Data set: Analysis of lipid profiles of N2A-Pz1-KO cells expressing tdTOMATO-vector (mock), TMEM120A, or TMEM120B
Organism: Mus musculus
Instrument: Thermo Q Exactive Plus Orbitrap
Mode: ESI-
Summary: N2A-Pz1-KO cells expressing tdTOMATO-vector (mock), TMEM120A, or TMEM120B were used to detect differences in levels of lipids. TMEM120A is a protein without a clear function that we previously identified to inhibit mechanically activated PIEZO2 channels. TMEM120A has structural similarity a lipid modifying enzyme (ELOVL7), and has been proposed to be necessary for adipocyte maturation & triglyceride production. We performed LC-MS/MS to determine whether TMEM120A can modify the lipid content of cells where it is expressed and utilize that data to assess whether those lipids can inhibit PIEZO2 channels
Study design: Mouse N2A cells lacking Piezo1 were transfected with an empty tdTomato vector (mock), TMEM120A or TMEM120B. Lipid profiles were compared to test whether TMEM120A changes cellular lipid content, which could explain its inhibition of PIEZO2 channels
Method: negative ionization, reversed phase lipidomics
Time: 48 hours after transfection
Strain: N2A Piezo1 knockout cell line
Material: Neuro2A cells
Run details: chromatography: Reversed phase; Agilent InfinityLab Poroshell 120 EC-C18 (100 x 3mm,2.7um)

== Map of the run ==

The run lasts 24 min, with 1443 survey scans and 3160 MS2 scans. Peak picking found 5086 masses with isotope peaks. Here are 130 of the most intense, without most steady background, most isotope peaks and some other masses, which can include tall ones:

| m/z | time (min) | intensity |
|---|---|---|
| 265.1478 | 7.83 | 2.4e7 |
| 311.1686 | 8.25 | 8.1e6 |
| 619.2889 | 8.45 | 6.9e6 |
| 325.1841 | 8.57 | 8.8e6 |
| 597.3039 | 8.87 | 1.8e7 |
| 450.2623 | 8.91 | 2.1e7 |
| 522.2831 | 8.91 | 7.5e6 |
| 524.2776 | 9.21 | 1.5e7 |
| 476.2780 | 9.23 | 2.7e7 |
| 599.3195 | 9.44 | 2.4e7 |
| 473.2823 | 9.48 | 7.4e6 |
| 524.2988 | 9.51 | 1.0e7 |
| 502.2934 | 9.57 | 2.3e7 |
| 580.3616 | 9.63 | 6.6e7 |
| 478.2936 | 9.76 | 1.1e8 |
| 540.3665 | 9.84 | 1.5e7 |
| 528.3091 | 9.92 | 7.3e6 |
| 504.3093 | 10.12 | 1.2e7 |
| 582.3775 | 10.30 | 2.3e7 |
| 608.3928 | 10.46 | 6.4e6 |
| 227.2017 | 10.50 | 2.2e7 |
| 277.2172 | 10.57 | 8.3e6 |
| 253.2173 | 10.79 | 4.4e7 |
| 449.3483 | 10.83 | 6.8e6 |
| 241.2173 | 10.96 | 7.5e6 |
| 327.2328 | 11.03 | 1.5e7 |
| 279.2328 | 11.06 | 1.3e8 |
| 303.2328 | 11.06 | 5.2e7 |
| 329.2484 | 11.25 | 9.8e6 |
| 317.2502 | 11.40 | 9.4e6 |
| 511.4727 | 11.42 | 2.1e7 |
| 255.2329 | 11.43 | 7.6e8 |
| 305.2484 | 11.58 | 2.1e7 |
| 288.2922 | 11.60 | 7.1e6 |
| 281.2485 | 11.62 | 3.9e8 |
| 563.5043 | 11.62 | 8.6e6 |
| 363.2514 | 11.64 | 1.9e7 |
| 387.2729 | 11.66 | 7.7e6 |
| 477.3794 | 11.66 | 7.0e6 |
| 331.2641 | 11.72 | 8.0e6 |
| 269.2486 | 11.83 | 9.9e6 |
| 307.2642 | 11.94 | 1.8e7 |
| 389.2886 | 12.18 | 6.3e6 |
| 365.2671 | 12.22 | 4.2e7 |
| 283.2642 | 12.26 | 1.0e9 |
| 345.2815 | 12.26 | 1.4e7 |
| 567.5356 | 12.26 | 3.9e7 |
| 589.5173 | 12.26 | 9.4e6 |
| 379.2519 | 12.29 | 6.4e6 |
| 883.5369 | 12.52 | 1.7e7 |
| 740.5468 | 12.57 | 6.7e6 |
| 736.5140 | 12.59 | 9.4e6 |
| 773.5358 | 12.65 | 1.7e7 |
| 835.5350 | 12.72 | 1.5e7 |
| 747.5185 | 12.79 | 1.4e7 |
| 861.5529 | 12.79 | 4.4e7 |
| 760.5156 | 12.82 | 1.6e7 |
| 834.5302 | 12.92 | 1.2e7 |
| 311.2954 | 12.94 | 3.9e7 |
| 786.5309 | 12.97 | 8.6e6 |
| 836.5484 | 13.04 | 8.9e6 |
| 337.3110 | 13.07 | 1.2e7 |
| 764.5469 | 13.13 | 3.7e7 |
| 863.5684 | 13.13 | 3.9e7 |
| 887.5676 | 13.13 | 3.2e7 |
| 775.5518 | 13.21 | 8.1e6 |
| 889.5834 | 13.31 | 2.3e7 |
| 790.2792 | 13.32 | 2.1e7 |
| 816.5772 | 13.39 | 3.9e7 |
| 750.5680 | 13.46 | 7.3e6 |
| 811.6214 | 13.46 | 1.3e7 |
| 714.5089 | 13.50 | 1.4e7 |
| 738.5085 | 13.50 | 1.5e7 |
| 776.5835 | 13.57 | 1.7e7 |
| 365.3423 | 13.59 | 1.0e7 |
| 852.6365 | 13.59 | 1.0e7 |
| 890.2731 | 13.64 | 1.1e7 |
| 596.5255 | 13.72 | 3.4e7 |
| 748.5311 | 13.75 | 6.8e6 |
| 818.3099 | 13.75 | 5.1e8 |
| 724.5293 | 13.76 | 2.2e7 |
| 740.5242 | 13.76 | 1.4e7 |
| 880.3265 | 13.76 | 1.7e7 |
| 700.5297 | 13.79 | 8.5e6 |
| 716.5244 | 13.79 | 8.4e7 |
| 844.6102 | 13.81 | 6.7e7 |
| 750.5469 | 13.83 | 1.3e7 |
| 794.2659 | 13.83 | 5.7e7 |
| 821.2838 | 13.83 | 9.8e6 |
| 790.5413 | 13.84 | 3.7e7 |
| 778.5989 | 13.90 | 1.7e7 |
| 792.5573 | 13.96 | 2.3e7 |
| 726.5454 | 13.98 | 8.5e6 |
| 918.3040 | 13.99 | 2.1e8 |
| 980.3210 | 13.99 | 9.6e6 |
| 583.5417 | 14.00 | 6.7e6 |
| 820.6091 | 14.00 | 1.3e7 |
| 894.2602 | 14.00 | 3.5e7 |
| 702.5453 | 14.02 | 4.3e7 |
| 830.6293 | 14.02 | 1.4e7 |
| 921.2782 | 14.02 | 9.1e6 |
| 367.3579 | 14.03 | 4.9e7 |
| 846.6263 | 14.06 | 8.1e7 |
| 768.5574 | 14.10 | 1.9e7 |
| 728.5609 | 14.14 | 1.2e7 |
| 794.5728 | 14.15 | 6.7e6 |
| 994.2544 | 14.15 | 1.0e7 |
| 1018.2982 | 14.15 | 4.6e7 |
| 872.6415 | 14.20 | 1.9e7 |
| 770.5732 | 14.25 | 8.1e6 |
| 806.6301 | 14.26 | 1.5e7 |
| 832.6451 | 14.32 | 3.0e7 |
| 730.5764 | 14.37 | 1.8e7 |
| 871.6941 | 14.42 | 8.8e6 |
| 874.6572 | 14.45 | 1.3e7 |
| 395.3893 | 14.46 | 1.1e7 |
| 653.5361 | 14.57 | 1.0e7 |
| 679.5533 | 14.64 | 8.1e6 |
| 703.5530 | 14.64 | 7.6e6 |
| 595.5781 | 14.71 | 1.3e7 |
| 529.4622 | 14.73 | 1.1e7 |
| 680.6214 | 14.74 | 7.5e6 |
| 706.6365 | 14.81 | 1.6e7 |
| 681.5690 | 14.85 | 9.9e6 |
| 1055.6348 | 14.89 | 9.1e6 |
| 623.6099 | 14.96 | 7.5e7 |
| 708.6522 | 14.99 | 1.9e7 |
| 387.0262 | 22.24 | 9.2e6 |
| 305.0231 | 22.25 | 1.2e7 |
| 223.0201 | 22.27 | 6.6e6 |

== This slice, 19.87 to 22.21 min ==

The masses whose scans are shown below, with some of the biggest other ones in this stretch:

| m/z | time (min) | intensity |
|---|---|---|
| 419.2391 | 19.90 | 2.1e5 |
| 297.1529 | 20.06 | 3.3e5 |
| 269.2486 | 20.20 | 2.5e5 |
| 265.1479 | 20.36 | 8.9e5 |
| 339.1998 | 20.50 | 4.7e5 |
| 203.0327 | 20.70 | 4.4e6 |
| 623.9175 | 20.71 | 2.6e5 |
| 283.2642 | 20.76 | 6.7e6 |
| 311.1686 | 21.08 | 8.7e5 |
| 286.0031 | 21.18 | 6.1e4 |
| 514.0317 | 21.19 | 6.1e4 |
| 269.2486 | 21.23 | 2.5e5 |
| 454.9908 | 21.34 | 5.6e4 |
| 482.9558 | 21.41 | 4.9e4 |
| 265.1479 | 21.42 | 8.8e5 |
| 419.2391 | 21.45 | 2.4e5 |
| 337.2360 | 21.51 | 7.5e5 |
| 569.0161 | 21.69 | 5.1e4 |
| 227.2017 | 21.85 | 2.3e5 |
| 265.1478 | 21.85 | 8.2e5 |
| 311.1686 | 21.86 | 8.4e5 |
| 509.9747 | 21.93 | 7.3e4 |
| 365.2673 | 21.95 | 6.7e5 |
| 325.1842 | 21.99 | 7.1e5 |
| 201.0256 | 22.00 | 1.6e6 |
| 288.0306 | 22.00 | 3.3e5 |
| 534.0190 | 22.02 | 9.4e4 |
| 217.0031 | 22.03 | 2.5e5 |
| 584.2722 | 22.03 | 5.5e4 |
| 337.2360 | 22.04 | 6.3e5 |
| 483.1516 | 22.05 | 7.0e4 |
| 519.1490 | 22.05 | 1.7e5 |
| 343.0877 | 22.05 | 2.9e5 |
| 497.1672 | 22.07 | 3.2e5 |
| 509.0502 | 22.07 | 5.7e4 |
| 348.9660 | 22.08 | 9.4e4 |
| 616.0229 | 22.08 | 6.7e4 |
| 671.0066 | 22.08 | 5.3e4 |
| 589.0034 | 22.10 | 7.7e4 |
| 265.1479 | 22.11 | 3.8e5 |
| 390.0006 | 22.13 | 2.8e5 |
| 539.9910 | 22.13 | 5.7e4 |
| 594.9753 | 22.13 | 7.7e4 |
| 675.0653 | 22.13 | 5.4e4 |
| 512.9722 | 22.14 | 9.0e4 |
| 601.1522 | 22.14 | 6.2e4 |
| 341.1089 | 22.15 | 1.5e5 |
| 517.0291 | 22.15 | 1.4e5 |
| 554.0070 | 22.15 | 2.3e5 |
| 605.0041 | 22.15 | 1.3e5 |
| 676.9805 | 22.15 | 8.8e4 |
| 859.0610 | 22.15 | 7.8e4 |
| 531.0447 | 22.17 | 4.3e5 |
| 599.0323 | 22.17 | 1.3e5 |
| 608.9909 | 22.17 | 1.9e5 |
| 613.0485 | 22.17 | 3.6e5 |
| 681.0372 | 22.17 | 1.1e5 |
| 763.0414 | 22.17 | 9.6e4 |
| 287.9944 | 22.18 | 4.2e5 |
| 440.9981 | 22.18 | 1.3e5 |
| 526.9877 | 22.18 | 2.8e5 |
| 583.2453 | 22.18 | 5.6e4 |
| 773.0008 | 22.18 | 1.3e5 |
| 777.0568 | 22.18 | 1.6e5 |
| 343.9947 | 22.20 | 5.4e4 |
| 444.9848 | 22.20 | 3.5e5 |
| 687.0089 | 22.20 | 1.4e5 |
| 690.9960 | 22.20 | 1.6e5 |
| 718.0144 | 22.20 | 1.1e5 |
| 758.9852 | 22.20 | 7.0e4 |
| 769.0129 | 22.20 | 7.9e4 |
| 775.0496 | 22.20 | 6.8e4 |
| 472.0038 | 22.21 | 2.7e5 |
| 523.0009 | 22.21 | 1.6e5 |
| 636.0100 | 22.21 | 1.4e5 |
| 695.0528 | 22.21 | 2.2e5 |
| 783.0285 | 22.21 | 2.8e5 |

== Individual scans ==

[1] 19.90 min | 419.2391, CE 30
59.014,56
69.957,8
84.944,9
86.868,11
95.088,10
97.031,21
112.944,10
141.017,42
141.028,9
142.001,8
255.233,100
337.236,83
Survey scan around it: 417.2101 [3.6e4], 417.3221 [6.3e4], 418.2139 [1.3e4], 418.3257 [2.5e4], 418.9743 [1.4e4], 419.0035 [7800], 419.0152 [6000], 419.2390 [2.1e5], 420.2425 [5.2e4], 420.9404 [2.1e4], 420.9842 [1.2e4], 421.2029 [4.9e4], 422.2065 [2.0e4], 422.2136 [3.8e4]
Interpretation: Small ions: 95.088 C7H11-, 59.014 C2H3O2-.

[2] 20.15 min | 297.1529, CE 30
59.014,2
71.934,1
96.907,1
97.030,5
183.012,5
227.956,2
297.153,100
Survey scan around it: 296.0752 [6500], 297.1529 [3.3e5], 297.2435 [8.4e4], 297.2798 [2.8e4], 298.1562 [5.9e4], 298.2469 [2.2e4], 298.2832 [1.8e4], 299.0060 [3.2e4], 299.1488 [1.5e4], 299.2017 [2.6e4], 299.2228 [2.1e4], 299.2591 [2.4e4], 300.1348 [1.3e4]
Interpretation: Formula candidates: C16H25O3S-, score 0.69. The first would be C16H26O3S as [M-H]-. Under C16H25O3S-: fragment formulas: 183.012 C8H7O3S-, 97.030 C5H5O2-, 59.014 C2H3O2-.

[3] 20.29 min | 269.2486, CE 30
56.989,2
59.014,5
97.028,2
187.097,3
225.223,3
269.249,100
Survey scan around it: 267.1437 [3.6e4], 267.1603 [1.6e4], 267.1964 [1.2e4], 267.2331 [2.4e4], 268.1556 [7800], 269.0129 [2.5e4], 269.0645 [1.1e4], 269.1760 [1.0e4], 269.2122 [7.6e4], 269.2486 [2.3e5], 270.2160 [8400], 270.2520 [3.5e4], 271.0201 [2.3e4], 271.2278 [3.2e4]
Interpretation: Ion formula C17H33O2-; adduct and structure open.
Chance of each structure for C17H34O2 [M-H]-:
  pentadecan-8-yl acetate, CCCCCCCC(CCCCCCC)OC(C)=O (0.05)
  Pentadecyl acetate, CCCCCCCCCCCCCCCOC(C)=O (0.04)
  12-Methyltetradecyl acetate, CCC(C)CCCCCCCCCCCOC(C)=O (0.03)
  other (0.88)
Assigned peaks:
  59.014: C2H3O2-
  225.223: C15H29O- loss of C2H4O
  269.249: C17H33O2- (precursor)

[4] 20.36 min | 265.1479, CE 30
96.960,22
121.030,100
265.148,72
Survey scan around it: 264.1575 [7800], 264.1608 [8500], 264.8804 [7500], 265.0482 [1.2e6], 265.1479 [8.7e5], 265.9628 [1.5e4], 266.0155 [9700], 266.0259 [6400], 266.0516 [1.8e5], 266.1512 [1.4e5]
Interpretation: Ion formula C12H25O4S-; adduct and structure open. The spectrum may be mixed.

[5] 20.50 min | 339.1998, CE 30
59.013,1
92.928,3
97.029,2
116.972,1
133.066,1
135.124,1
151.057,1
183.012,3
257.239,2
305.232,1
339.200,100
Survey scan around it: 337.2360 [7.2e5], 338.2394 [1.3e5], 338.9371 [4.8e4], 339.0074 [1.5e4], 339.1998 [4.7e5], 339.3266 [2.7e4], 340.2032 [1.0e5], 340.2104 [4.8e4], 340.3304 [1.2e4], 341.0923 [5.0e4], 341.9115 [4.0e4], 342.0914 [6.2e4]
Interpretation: Ion formula probably C19H31O3S-.

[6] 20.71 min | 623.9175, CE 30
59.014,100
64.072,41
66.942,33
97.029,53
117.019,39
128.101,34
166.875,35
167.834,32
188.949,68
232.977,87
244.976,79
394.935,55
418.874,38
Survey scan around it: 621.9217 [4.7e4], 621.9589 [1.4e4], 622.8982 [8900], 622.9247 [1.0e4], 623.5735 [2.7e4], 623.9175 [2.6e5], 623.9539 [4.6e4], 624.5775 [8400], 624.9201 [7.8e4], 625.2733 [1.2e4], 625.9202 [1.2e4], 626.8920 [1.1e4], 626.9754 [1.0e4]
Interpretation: Likely inorganic or metal-containing ion.

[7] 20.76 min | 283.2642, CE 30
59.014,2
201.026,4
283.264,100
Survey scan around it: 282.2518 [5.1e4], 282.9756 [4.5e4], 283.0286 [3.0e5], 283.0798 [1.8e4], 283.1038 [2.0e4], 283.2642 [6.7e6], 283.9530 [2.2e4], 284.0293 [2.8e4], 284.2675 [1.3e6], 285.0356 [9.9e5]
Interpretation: Ion formula C18H35O2-; adduct and structure open.

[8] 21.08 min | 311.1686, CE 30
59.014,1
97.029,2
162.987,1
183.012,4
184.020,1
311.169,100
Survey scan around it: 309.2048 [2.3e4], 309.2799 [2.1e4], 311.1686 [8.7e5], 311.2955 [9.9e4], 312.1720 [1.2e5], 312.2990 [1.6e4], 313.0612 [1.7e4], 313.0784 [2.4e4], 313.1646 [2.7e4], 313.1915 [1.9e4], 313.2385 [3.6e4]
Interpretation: Ion formula probably C17H27O3S-.
Chance of each structure for C17H28O3S [M-H]-:
  4-undecylbenzenesulfonic acid, CCCCCCCCCCCc1ccc(S(=O)(=O)O)cc1 (0.22)
  4-undecan-3-ylbenzenesulfonic acid, CCCCCCCCC(CC)c1ccc(S(=O)(=O)O)cc1 (0.07)
  other (0.71)
Assigned peaks:
  59.014: C2H3O2-
  97.029: C5H5O2-
  183.012: C8H7O3S-
  184.020: C8H8O3S-•
  311.169: C17H27O3S- (precursor)

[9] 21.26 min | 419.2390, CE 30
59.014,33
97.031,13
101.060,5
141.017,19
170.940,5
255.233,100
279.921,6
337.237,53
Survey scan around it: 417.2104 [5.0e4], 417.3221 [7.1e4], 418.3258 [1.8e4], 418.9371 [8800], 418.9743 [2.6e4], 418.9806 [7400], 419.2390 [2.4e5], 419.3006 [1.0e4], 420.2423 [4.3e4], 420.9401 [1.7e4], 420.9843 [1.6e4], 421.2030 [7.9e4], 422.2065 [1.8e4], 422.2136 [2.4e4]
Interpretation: Small ions: 97.031 C5H5O2-, 59.014 C2H3O2-.

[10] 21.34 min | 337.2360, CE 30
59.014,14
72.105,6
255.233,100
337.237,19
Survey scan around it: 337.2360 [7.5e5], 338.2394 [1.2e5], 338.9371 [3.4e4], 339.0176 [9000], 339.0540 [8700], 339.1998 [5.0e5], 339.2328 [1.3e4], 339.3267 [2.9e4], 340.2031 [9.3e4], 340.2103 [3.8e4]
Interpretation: Ion formula probably C18H34NaO4-. This ion alone may not settle the call.
Assigned peaks:
  59.014: C2H3O2-
  255.233: C16H31O2- loss of C2H3NaO2
  337.237: C18H34NaO4- (precursor)

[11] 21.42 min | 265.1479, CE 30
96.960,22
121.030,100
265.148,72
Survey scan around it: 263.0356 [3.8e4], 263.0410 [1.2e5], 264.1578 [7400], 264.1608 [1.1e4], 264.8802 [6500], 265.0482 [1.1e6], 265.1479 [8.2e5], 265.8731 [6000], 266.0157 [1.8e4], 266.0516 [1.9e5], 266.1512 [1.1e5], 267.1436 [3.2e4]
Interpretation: Ion formula C12H25O4S-; adduct and structure open. The spectrum may be mixed.

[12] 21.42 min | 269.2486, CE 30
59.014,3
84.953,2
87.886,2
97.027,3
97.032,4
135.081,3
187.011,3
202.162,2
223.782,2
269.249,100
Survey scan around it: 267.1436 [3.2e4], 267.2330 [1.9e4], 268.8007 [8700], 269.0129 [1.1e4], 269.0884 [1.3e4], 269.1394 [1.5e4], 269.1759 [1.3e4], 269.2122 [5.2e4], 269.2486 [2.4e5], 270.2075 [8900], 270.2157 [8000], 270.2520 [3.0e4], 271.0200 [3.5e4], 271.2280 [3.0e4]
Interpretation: Ion formula probably C17H33O2-. A better scan would help confirm this.

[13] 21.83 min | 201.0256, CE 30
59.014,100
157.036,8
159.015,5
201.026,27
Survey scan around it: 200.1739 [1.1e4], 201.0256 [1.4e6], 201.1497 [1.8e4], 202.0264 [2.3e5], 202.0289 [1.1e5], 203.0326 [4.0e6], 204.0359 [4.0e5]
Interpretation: Formula candidates: C5H5N4O5-, score 0.19.

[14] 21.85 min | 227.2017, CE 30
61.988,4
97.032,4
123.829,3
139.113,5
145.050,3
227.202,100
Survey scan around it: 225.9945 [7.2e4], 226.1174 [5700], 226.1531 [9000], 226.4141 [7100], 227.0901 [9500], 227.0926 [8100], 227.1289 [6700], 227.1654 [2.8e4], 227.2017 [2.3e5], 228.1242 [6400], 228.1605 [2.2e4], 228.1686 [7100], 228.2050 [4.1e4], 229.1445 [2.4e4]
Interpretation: Ion formula probably C14H27O2-.

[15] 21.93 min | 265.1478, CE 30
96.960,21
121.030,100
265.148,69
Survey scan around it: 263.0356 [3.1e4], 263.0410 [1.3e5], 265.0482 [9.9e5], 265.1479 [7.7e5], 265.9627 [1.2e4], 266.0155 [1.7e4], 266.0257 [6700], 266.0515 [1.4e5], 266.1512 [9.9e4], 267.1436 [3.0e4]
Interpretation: Ion formula probably C12H25O4S-. The spectrum may be mixed.

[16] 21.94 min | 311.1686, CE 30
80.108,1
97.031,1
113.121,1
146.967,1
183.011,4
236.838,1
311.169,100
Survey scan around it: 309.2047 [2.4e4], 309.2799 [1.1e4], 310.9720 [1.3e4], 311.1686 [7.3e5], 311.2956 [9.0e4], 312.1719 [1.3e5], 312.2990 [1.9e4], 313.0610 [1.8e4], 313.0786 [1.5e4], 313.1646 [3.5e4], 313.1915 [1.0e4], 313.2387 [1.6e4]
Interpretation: Ion formula C17H27O3S-; adduct and structure open. A better scan would help confirm this.

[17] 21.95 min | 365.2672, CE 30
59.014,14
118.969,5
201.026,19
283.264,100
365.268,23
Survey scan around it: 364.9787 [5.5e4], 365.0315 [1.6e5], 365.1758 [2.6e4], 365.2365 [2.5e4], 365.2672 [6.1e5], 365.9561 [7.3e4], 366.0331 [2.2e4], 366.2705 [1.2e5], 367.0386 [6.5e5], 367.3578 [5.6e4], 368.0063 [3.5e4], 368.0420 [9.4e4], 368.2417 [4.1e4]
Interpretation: Small ions: 59.014 C2H3O2-. Formula candidates: C20H36F3O2-, score 0.17.

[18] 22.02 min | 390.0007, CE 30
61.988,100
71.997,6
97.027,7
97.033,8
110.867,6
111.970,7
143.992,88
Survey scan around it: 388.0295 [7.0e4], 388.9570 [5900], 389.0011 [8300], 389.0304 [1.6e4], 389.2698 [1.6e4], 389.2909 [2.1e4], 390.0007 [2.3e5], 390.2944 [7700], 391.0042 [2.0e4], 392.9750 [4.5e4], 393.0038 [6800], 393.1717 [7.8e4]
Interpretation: Probably not a sample metabolite as such: salt cluster ion, C8H12NO11Na4-.

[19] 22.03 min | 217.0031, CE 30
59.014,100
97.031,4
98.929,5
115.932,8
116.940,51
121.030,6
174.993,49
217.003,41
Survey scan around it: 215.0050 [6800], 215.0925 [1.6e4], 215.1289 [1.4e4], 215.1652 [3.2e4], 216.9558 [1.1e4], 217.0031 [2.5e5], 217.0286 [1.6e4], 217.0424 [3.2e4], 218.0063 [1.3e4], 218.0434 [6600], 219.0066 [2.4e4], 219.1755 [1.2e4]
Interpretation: Mass differences fit C2H2O to 174.993. Small ions: 59.014 C2H3O2-.

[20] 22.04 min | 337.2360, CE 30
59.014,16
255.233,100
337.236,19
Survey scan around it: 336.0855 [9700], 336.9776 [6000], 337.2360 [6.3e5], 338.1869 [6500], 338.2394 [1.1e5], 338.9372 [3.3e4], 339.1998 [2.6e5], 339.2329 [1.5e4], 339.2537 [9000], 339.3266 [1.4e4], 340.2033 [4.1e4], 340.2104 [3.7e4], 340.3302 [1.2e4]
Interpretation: Small ions: 59.014 C2H3O2-.

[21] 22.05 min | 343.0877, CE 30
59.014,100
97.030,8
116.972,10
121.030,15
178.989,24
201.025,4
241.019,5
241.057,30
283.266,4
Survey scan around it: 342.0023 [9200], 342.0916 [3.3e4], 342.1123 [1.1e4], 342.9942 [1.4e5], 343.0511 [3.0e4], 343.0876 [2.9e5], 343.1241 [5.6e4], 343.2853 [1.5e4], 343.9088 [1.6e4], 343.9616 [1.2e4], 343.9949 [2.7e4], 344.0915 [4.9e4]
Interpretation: Small ions: 97.030 C5H5O2-, 59.014 C2H3O2-.

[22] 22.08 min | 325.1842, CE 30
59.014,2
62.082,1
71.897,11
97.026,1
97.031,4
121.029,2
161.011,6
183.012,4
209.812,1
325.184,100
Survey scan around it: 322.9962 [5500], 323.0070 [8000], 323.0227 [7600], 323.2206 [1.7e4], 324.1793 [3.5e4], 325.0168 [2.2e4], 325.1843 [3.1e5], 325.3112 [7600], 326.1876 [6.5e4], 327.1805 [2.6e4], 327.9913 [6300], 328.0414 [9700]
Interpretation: Ion formula C18H29O3S-; adduct and structure open. A better scan would help confirm this.

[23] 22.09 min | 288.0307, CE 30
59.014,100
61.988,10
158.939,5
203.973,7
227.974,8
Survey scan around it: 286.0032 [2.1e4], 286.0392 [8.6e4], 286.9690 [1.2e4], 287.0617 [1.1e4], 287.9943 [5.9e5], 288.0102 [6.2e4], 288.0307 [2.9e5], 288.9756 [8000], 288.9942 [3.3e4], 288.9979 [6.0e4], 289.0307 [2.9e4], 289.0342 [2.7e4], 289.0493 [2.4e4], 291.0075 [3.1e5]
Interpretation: Small ions: 59.014 C2H3O2-. Formula candidates: C9H10N3O6S-, score 0.62. The first would be C9H11N3O6S as [M-H]-. The spectrum may be mixed.

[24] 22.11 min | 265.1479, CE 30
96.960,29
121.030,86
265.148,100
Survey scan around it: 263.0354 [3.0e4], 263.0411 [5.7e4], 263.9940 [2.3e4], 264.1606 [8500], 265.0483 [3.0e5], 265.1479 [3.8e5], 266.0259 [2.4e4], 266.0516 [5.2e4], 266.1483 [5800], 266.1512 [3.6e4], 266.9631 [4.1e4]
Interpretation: Ion formula C12H25O4S-; adduct and structure open.

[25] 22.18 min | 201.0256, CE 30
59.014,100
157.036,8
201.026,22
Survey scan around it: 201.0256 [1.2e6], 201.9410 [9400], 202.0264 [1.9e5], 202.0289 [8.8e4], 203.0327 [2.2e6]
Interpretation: Formula candidates: C5H5N4O5-, score 0.25.

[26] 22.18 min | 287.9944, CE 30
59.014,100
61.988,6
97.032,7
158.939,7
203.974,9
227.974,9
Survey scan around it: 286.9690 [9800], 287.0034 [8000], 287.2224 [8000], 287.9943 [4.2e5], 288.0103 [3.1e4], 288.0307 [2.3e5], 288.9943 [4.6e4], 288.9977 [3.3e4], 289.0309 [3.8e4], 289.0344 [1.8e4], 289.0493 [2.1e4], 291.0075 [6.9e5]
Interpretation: Small ions: 59.014 C2H3O2-. Formula candidates: C6H11NO8PS-, score 0.27.

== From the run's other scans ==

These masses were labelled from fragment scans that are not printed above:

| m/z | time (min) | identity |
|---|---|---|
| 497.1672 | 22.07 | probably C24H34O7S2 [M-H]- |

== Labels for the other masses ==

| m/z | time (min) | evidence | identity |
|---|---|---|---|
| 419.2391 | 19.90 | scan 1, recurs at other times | unlabelled (perhaps background, or a peak's tail) |
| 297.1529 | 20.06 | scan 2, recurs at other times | unlabelled (perhaps background, or a peak's tail) |
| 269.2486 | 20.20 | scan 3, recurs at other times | C17H33O2- (perhaps background, or a peak's tail) |
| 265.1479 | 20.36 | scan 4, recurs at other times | probably C12H25O4S- (the spectrum may be mixed) (perhaps background, or a peak's tail) |
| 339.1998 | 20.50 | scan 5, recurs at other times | tentatively C19H31O3S- (perhaps background, or a peak's tail) |
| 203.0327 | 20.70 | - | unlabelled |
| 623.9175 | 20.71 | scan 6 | probably an inorganic or metal-containing ion |
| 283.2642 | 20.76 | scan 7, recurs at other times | probably C18H35O2- (perhaps background, or a peak's tail) |
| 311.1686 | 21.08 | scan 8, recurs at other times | tentatively C17H27O3S- (perhaps background, or a peak's tail) |
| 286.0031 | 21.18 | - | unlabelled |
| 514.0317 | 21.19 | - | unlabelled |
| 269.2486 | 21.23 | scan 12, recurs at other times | tentatively C17H33O2- (perhaps background, or a peak's tail) |
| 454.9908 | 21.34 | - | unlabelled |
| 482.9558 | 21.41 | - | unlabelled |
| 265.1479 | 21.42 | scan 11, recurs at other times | probably C12H25O4S- (the spectrum may be mixed) (perhaps background, or a peak's tail) |
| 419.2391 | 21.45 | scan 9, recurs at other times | unlabelled (perhaps background, or a peak's tail) |
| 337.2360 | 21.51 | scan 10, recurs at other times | tentatively C18H34NaO4- (perhaps background, or a peak's tail) |
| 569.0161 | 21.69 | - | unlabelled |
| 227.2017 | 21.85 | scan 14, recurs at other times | tentatively C14H27O2- (perhaps background, or a peak's tail) |
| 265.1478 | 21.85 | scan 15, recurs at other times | tentatively C12H25O4S- (the spectrum may be mixed) (perhaps background, or a peak's tail) |
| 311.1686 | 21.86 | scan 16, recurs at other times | probably C17H27O3S- (perhaps background, or a peak's tail) |
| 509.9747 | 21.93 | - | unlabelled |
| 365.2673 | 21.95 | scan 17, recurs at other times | unlabelled (perhaps background, or a peak's tail) |
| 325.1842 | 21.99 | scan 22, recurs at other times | probably C18H29O3S- (perhaps background, or a peak's tail) |
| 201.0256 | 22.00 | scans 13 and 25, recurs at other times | unlabelled (perhaps background, or a peak's tail) |
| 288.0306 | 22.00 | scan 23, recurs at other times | unlabelled (perhaps background, or a peak's tail) |
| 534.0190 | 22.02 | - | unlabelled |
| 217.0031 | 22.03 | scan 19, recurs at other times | unlabelled (perhaps background, or a peak's tail) |
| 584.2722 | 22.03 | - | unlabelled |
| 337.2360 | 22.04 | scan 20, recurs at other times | unlabelled (perhaps background, or a peak's tail) |
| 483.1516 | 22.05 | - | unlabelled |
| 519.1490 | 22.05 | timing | probably [M+Na-2H]- of the molecule that gives 497.1672 (C24H34O7S2) |
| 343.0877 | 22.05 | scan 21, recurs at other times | unlabelled (perhaps background, or a peak's tail) |
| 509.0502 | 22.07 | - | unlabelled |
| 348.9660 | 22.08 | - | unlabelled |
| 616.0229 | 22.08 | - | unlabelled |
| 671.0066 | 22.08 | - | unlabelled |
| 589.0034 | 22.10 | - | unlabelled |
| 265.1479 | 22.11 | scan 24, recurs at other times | probably C12H25O4S- (perhaps background, or a peak's tail) |
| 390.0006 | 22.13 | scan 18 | probably a salt cluster ion |
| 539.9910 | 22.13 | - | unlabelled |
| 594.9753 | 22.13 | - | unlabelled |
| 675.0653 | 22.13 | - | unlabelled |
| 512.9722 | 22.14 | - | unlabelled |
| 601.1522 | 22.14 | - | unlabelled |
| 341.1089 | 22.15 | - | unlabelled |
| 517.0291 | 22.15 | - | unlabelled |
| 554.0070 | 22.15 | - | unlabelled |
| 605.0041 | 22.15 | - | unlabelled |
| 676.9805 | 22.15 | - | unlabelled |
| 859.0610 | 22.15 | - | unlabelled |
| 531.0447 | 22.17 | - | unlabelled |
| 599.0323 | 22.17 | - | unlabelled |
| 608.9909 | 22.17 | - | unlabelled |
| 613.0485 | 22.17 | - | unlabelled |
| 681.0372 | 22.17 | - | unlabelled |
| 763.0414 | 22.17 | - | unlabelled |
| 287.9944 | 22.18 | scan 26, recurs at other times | unlabelled (perhaps background, or a peak's tail) |
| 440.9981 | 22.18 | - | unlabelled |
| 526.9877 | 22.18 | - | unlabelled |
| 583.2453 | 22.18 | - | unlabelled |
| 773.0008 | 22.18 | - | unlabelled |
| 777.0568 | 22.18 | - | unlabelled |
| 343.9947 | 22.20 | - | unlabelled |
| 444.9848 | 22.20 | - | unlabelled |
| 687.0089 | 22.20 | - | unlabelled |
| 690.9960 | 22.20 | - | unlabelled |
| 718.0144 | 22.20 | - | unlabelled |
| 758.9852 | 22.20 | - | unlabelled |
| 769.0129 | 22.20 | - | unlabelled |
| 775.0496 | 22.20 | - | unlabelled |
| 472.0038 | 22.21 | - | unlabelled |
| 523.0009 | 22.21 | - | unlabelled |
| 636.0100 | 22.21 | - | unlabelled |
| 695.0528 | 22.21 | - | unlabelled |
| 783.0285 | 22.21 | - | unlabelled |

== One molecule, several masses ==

- At 22.07 min, 2 masses probably come from one molecule, C24H34O7S2: 497.1672 [M-H]- and 519.1490 [M+Na-2H]-.